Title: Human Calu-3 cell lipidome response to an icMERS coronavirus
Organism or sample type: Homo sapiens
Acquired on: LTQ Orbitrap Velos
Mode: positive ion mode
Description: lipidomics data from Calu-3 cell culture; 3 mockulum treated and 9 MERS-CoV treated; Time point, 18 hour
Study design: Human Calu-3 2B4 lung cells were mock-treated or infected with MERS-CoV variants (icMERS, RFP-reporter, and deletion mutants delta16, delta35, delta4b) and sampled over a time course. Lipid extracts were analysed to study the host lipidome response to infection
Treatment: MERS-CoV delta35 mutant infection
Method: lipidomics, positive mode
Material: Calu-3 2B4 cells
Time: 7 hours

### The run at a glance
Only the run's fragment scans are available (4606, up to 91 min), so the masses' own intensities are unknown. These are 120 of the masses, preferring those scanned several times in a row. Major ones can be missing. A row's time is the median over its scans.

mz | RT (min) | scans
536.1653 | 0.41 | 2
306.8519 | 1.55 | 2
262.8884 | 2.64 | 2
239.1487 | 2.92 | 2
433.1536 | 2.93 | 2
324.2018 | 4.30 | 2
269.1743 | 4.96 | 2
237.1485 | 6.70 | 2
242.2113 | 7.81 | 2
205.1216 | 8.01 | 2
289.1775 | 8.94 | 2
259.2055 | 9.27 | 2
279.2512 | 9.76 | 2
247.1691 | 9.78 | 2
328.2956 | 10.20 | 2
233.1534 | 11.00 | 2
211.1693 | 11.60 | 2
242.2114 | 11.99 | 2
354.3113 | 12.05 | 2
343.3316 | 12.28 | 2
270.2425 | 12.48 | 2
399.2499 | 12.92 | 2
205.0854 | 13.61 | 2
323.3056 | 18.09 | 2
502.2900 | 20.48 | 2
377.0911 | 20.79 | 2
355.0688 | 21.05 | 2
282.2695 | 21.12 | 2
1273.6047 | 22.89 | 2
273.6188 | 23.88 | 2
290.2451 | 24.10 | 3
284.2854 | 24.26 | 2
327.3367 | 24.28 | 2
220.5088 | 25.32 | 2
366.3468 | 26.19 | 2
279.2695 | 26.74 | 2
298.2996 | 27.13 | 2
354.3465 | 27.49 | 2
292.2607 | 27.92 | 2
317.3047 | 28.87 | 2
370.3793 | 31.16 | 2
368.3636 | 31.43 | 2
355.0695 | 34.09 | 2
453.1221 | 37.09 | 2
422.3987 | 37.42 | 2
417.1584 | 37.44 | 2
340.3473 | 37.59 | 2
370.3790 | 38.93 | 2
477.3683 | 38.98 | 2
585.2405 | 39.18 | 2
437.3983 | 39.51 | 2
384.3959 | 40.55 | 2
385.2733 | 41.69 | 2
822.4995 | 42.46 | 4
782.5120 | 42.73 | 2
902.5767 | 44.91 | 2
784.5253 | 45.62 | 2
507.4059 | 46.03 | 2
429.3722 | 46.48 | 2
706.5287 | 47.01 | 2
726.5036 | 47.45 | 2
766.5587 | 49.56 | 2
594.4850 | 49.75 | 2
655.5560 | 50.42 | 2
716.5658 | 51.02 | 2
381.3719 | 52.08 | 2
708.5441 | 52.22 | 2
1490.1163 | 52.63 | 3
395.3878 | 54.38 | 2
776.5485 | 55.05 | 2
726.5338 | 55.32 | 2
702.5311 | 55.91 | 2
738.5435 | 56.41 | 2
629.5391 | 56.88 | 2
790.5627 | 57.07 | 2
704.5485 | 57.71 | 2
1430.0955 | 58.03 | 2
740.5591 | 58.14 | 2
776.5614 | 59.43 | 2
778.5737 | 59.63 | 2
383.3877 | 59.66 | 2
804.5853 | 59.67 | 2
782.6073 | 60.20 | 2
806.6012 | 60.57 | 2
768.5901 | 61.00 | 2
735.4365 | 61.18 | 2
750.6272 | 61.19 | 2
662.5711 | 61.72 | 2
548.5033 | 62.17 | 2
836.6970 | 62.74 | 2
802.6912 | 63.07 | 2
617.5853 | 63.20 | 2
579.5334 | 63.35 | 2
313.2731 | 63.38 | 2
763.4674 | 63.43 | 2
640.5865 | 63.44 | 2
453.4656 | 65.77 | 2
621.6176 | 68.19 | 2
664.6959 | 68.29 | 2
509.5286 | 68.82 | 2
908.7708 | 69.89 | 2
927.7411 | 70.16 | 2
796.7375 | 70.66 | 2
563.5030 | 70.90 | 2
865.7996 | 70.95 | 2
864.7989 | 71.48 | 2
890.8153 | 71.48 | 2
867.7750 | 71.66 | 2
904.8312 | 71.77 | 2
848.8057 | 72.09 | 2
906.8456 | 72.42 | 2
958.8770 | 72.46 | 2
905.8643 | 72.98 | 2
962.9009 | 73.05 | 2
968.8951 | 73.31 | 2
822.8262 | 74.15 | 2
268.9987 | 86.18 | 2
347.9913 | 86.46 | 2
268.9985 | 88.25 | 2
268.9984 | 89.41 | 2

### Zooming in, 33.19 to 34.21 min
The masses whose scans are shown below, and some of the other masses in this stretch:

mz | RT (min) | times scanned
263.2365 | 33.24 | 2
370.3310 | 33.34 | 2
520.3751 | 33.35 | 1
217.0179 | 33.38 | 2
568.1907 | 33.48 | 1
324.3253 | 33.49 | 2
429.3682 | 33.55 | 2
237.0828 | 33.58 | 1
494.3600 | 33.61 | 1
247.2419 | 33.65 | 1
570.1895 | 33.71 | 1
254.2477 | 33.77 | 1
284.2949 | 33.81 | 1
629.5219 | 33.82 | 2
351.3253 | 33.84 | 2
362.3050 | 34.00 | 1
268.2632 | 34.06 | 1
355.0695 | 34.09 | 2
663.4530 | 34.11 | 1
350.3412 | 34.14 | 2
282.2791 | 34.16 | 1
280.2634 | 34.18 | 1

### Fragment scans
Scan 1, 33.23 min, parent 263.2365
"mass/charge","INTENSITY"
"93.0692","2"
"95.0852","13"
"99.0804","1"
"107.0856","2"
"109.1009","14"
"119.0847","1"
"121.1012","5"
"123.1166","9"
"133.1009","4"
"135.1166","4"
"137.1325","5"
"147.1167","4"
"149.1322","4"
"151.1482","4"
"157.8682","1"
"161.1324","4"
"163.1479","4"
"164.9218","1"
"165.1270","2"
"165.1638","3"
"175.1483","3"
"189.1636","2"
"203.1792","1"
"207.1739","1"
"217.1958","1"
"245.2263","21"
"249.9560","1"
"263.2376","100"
Composition C18H31O+; not identified further.
Peaks:
- 93.0692 = C7H9+
- 95.0852 = C7H11+
- 99.0804 = C6H11O+
- 107.0856 = C8H11+
- 109.1009 = C8H13+
- 119.0847 = C9H11+
- 121.1012 = C9H13+
- 123.1166 = C9H15+
- 133.1009 = C10H13+
- 135.1166 = C10H15+
- 137.1325 = C10H17+
- 147.1167 = C11H15+
- 149.1322 = C11H17+
- 151.1482 = C11H19+
- 161.1324 = C12H17+
- 163.1479 = C12H19+
- 165.1270 = C11H17O+ (C7H14 lost)
- 165.1638 = C12H21+ (C6H10O lost)
- 175.1483 = C13H19+ (C5H12O lost)
- 189.1636 = C14H21+ (C4H10O lost)
- 203.1792 = C15H23+ (C3H8O lost)
- 207.1739 = C14H23O+ (C4H8 lost)
- 217.1958 = C16H25+ (C2H6O lost)
- 245.2263 = C18H29+ (H2O lost)
- 263.2376 = C18H31O+ precursor

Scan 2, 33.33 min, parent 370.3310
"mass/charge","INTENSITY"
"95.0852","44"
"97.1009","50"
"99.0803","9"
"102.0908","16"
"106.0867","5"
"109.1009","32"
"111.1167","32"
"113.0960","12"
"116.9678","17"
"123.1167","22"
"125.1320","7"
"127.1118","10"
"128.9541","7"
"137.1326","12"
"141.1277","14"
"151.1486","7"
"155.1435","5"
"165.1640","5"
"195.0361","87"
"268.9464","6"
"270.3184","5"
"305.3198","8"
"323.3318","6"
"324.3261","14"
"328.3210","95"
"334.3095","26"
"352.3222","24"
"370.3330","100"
Ion C22H44NO3+, likely [M+H]+ of C22H43NO3; structure open.
Peaks:
- 95.0852 = C7H11+
- 97.1009 = C7H13+
- 99.0803 = C6H11O+
- 102.0908 = C5H12NO+
- 106.0867 = C4H12NO2+
- 109.1009 = C8H13+
- 111.1167 = C8H15+
- 113.0960 = C7H13O+
- 123.1167 = C9H15+
- 125.1320 = C9H17+
- 127.1118 = C8H15O+
- 137.1326 = C10H17+
- 141.1277 = C9H17O+
- 151.1486 = C11H19+
- 155.1435 = C10H19O+
- 165.1640 = C12H21+
- 324.3261 = C21H42NO+ (CH2O2 lost)
- 328.3210 = C20H42NO2+ (C2H2O lost)
- 334.3095 = C22H40NO+ (2 H2O lost)
- 352.3222 = C22H42NO2+ (H2O lost)
- 370.3330 = C22H44NO3+ precursor
Candidates for C22H43NO3 [M+H]+, with the chance of each:
- 0.19 2-acetamidoicosanoic acid, CCCCCCCCCCCCCCCCCCC(NC(C)=O)C(=O)O
- 0.81 other

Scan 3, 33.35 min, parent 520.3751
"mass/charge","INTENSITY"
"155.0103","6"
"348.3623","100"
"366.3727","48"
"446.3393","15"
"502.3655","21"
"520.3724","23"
Likely the lipid LPC O-19:2 (C27H54NO6P, [M+H]+).
Peaks:
- 155.0103 = C3H8O5P+
- 348.3623 = C24H46N+
- 366.3727 = C24H48NO+
- 446.3393 = C24H49NO4P+ (C3H6O2 lost)
- 502.3655 = C27H53NO5P+ (H2O lost)
- 520.3724 = C27H55NO6P+ precursor

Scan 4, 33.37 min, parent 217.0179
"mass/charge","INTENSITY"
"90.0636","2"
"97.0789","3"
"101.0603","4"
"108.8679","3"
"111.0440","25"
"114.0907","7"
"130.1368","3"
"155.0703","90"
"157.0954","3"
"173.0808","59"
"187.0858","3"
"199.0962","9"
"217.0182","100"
Fragments with one fitting formula: 111.0440 C6H7O2+. No confident formula. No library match.

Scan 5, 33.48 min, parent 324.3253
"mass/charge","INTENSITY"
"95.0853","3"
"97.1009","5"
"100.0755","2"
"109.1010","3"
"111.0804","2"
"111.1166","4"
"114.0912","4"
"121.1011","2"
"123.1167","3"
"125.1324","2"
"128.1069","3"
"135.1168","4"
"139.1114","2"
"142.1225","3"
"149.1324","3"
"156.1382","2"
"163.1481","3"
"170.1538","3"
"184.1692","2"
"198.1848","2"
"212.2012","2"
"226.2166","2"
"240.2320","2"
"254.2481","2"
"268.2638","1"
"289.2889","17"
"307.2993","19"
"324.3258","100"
Ion C21H42NO+, likely [M+H]+ of C21H41NO; structure open. Class: Fatty Acyls.
Peaks:
- 95.0853 = C7H11+
- 97.1009 = C7H13+
- 100.0755 = C5H10NO+
- 109.1010 = C8H13+
- 111.0804 = C7H11O+
- 111.1166 = C8H15+
- 114.0912 = C6H12NO+
- 121.1011 = C9H13+
- 123.1167 = C9H15+
- 125.1324 = C9H17+
- 128.1069 = C7H14NO+
- 135.1168 = C10H15+
- 139.1114 = C9H15O+
- 142.1225 = C8H16NO+
- 149.1324 = C11H17+
- 156.1382 = C9H18NO+
- 163.1481 = C12H19+
- 170.1538 = C10H20NO+
- 184.1692 = C11H22NO+
- 198.1848 = C12H24NO+
- 212.2012 = C13H26NO+
- 226.2166 = C14H28NO+ (C7H14 lost)
- 240.2320 = C15H30NO+ (C6H12 lost)
- 254.2481 = C16H32NO+ (C5H10 lost)
- 268.2638 = C17H34NO+ (C4H8 lost)
- 289.2889 = C21H37+ (H2O + NH3 lost)
- 307.2993 = C21H39O+ (NH3 lost)
- 324.3258 = C21H42NO+ precursor

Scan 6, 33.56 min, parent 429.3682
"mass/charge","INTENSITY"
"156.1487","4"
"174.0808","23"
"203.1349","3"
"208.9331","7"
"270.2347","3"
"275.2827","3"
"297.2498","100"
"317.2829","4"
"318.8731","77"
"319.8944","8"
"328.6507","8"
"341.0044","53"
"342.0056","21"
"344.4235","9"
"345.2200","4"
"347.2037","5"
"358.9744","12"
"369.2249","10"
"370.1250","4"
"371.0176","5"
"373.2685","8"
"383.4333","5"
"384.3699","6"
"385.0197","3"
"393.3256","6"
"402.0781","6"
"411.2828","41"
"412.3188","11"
Reads as siloxane background ion. This scan alone may not settle the call.

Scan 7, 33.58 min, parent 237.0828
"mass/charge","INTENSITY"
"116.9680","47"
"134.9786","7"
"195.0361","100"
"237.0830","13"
Reads as inorganic or metal-containing ion.

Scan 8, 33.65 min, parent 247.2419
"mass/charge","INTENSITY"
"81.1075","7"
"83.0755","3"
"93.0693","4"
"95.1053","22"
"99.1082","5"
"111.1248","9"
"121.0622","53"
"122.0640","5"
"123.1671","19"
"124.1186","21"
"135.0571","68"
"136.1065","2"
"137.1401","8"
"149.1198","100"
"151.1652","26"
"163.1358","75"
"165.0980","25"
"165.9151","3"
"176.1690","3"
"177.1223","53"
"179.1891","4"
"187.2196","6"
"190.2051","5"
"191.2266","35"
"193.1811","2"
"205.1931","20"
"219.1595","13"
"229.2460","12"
Composition C18H31+; not identified further. This scan alone may not settle the call. Some main peaks are unassigned, so the spectrum may be mixed.

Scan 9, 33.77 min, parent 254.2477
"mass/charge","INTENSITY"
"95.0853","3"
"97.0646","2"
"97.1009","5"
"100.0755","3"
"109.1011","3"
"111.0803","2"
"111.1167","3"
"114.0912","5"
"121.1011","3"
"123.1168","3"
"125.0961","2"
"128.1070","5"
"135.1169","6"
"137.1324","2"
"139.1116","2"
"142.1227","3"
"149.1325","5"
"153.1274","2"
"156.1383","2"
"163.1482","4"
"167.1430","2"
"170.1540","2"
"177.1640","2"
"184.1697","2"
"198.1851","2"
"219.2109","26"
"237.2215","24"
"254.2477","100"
Ion C16H32NO+, likely [M+H]+ of C16H31NO; structure open. Class: Fatty Acyls.
Peaks:
- 95.0853 = C7H11+
- 97.0646 = C6H9O+
- 97.1009 = C7H13+
- 100.0755 = C5H10NO+
- 109.1011 = C8H13+
- 111.0803 = C7H11O+
- 111.1167 = C8H15+
- 114.0912 = C6H12NO+
- 121.1011 = C9H13+
- 123.1168 = C9H15+
- 125.0961 = C8H13O+
- 128.1070 = C7H14NO+
- 135.1169 = C10H15+
- 137.1324 = C10H17+
- 139.1116 = C9H15O+
- 142.1227 = C8H16NO+
- 153.1274 = C10H17O+
- 156.1383 = C9H18NO+ (C7H14 lost)
- 167.1430 = C11H19O+ (C5H13N lost)
- 170.1540 = C10H20NO+ (C6H12 lost)
- 177.1640 = C13H21+
- 184.1697 = C11H22NO+ (C5H10 lost)
- 198.1851 = C12H24NO+ (C4H8 lost)
- 219.2109 = C16H27+ (H2O + NH3 lost)
- 237.2215 = C16H29O+ (NH3 lost)
- 254.2477 = C16H32NO+ precursor

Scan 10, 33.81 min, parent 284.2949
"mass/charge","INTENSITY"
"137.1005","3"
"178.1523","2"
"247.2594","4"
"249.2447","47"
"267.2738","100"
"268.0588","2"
Tentative composition C18H38NO+. This scan alone may not settle the call.

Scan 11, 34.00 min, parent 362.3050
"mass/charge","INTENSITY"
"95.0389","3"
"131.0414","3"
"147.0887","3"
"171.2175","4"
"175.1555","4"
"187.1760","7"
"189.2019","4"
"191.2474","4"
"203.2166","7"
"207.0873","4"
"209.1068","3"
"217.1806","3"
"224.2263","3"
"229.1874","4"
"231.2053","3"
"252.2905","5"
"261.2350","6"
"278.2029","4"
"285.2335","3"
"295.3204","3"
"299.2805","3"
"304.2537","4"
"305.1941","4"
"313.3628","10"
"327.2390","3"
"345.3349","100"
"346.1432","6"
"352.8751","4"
Tentative composition C23H40NO2+. Some main peaks are unassigned, so the spectrum may be mixed.

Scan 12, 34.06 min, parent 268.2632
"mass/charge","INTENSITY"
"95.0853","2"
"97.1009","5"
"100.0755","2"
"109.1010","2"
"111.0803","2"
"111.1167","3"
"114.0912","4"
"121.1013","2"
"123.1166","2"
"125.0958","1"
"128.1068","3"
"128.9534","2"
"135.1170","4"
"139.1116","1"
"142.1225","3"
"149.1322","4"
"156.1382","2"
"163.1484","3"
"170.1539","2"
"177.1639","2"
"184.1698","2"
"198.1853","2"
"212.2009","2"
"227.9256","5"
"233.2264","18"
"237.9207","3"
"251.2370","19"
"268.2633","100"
A weak lead: FA 17:1 amide, C17H33NO, [M+H]+.
Peaks:
- 95.0853 = C7H11+
- 97.1009 = C7H13+
- 100.0755 = C5H10NO+
- 109.1010 = C8H13+
- 111.0803 = C7H11O+
- 111.1167 = C8H15+
- 114.0912 = C6H12NO+
- 121.1013 = C9H13+
- 123.1166 = C9H15+
- 125.0958 = C8H13O+
- 128.1068 = C7H14NO+
- 135.1170 = C10H15+
- 139.1116 = C9H15O+
- 142.1225 = C8H16NO+
- 156.1382 = C9H18NO+
- 170.1539 = C10H20NO+ (C7H14 lost)
- 184.1698 = C11H22NO+ (C6H12 lost)
- 198.1853 = C12H24NO+ (C5H10 lost)
- 212.2009 = C13H26NO+ (C4H8 lost)
- 233.2264 = C17H29+ (H2O + NH3 lost)
- 251.2370 = C17H31O+ (NH3 lost)
- 268.2633 = C17H34NO+ precursor

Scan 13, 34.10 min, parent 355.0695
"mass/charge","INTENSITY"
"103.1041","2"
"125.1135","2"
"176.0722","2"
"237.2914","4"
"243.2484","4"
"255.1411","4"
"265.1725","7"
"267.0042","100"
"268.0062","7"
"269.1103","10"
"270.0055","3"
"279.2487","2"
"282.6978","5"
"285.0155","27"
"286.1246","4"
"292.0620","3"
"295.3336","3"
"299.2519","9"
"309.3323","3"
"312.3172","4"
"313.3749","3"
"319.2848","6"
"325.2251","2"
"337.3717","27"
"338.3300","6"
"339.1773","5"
Reads as siloxane background ion. This scan alone may not settle the call.

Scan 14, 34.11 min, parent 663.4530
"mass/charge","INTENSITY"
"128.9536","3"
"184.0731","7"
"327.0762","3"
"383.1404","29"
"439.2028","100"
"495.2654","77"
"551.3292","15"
Likely Tris(2,4-di-tert-butylphenyl)phosphate, CC(C)(C)c1ccc(OP(=O)(Oc2ccc(C(C)(C)C)cc2C(C)(C)C)Oc2ccc(C(C)(C)C)cc2C(C)(C)C)c(C(C)(C)C)c1 or a close isomer (C42H63O4P, [M+H]+). Class: Organic phosphoric acids and derivatives.
Peaks:
- 383.1404 = C22H24O4P+
- 439.2028 = C26H32O4P+
- 495.2654 = C30H40O4P+
- 551.3292 = C34H48O4P+
Candidates for C42H63O4P [M+H]+, with the chance of each:
- 0.43 Tris(2,4-di-tert-butylphenyl)phosphate, CC(C)(C)c1ccc(OP(=O)(Oc2ccc(C(C)(C)C)cc2C(C)(C)C)Oc2ccc(C(C)(C)C)cc2C(C)(C)C)c(C(C)(C)C)c1
- 0.03 tris(3,5-ditert-butylphenyl) phosphate, CC(C)(C)c1cc(OP(=O)(Oc2cc(C(C)(C)C)cc(C(C)(C)C)c2)Oc2cc(C(C)(C)C)cc(C(C)(C)C)c2)cc(C(C)(C)C)c1
- 0.54 other

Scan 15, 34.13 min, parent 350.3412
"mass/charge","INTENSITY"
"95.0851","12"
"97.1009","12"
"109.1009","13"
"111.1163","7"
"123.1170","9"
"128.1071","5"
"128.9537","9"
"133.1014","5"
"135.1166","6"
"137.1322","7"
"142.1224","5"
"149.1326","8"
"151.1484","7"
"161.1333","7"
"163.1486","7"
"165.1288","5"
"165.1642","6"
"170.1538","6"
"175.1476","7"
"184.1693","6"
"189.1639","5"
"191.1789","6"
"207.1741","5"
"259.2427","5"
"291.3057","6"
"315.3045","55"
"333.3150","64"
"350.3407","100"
Composition C23H44NO+; not identified further.
Peaks:
- 95.0851 = C7H11+
- 97.1009 = C7H13+
- 109.1009 = C8H13+
- 111.1163 = C8H15+
- 123.1170 = C9H15+
- 128.1071 = C7H14NO+
- 133.1014 = C10H13+
- 135.1166 = C10H15+
- 137.1322 = C10H17+
- 142.1224 = C8H16NO+
- 149.1326 = C11H17+
- 151.1484 = C11H19+
- 161.1333 = C12H17+
- 163.1486 = C12H19+
- 165.1642 = C12H21+
- 170.1538 = C10H20NO+
- 175.1476 = C13H19+
- 184.1693 = C11H22NO+
- 189.1639 = C14H21+
- 191.1789 = C14H23+
- 207.1741 = C14H23O+
- 291.3057 = C21H39+ (C2H5NO lost)
- 315.3045 = C23H39+ (H2O + NH3 lost)
- 333.3150 = C23H41O+ (NH3 lost)
- 350.3407 = C23H44NO+ precursor

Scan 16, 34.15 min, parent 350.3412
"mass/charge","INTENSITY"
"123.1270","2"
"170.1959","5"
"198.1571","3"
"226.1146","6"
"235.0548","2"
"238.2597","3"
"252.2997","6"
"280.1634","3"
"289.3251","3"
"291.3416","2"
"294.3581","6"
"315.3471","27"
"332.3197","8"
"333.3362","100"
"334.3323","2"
Composition C23H44NO+; not identified further. This scan alone may not settle the call.

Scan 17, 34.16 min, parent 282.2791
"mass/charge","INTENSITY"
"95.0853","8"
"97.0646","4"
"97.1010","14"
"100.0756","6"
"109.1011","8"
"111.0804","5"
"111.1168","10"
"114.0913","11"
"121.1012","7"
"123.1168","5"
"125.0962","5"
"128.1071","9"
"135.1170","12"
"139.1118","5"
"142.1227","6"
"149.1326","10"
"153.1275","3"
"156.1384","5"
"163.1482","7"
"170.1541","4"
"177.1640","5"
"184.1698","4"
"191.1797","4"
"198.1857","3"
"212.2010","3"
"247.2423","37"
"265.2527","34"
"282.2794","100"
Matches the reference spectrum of FA 18:1 amide: C18H35NO, ion [M+H]+. Double-bond position and branching are not determined.
Peaks:
- 95.0853 = C7H11+
- 97.0646 = C6H9O+
- 97.1010 = C7H13+
- 100.0756 = C5H10NO+
- 109.1011 = C8H13+
- 111.0804 = C7H11O+
- 111.1168 = C8H15+
- 114.0913 = C6H12NO+
- 121.1012 = C9H13+
- 123.1168 = C9H15+
- 125.0962 = C8H13O+
- 128.1071 = C7H14NO+
- 135.1170 = C10H15+
- 139.1118 = C9H15O+
- 142.1227 = C8H16NO+
- 149.1326 = C11H17+
- 153.1275 = C10H17O+
- 156.1384 = C9H18NO+
- 170.1541 = C10H20NO+
- 184.1698 = C11H22NO+ (C7H14 lost)
- 198.1857 = C12H24NO+ (C6H12 lost)
- 212.2010 = C13H26NO+ (C5H10 lost)
- 247.2423 = C18H31+ (H2O + NH3 lost)
- 265.2527 = C18H33O+ (NH3 lost)
- 282.2794 = C18H36NO+ precursor

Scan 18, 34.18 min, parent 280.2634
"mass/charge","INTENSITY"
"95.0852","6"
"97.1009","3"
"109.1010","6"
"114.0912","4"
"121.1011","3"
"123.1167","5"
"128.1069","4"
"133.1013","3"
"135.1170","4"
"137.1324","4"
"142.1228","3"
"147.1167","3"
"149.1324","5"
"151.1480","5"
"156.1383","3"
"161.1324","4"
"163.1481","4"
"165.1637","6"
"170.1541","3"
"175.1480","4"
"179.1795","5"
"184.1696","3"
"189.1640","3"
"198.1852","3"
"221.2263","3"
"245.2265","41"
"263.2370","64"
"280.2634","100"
Composition C18H34NO+; not identified further. Class: Fatty Acyls.
Peaks:
- 95.0852 = C7H11+
- 97.1009 = C7H13+
- 109.1010 = C8H13+
- 114.0912 = C6H12NO+
- 121.1011 = C9H13+
- 123.1167 = C9H15+
- 128.1069 = C7H14NO+
- 133.1013 = C10H13+
- 135.1170 = C10H15+
- 137.1324 = C10H17+
- 142.1228 = C8H16NO+
- 147.1167 = C11H15+
- 149.1324 = C11H17+
- 151.1480 = C11H19+
- 156.1383 = C9H18NO+
- 163.1481 = C12H19+
- 165.1637 = C12H21+
- 170.1541 = C10H20NO+
- 179.1795 = C13H23+
- 184.1696 = C11H22NO+ (C7H12 lost)
- 198.1852 = C12H24NO+ (C6H10 lost)
- 221.2263 = C16H29+ (C2H5NO lost)
- 245.2265 = C18H29+ (H2O + NH3 lost)
- 263.2370 = C18H31O+ (NH3 lost)
- 280.2634 = C18H34NO+ precursor

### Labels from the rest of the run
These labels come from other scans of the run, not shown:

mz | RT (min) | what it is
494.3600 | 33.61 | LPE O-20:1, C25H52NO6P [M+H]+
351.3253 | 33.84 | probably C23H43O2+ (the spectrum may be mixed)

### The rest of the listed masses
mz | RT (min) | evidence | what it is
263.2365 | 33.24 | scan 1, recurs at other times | C18H31O+ (perhaps background, or a peak's tail)
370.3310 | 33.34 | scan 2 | probably C22H43NO3 [M+H]+
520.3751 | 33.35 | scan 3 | likely LPC O-19:2, C27H54NO6P [M+H]+
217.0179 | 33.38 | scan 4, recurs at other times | no label (perhaps background, or a peak's tail)
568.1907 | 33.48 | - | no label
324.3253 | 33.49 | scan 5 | probably C21H41NO [M+H]+
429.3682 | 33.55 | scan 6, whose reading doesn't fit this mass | no label
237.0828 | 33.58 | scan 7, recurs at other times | probably an inorganic or metal-containing ion (perhaps background, or a peak's tail)
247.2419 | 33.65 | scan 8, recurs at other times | probably C18H31+ (the spectrum may be mixed) (perhaps background, or a peak's tail)
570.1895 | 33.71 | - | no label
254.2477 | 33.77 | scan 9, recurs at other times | probably C16H31NO [M+H]+ (perhaps background, or a peak's tail)
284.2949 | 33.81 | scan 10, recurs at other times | tentatively C18H38NO+ (perhaps background, or a peak's tail)
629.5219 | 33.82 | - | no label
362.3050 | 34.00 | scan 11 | tentatively C23H40NO2+ (the spectrum may be mixed)
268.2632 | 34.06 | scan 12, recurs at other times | tentatively FA 17:1 amide, C17H33NO [M+H]+, usually a lab contaminant (perhaps background, or a peak's tail)
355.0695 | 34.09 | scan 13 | probably a siloxane background ion
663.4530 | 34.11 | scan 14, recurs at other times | likely Tris(2,4-di-tert-butylphenyl)phosphate or an isomer, C42H63O4P [M+H]+, usually a lab contaminant (perhaps background, or a peak's tail)
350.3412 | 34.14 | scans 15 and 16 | C23H44NO+
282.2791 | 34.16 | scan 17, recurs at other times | putatively FA 18:1 amide, C18H35NO [M+H]+, usually a lab contaminant (perhaps background, or a peak's tail)
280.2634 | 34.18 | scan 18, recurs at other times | C18H34NO+ (perhaps background, or a peak's tail)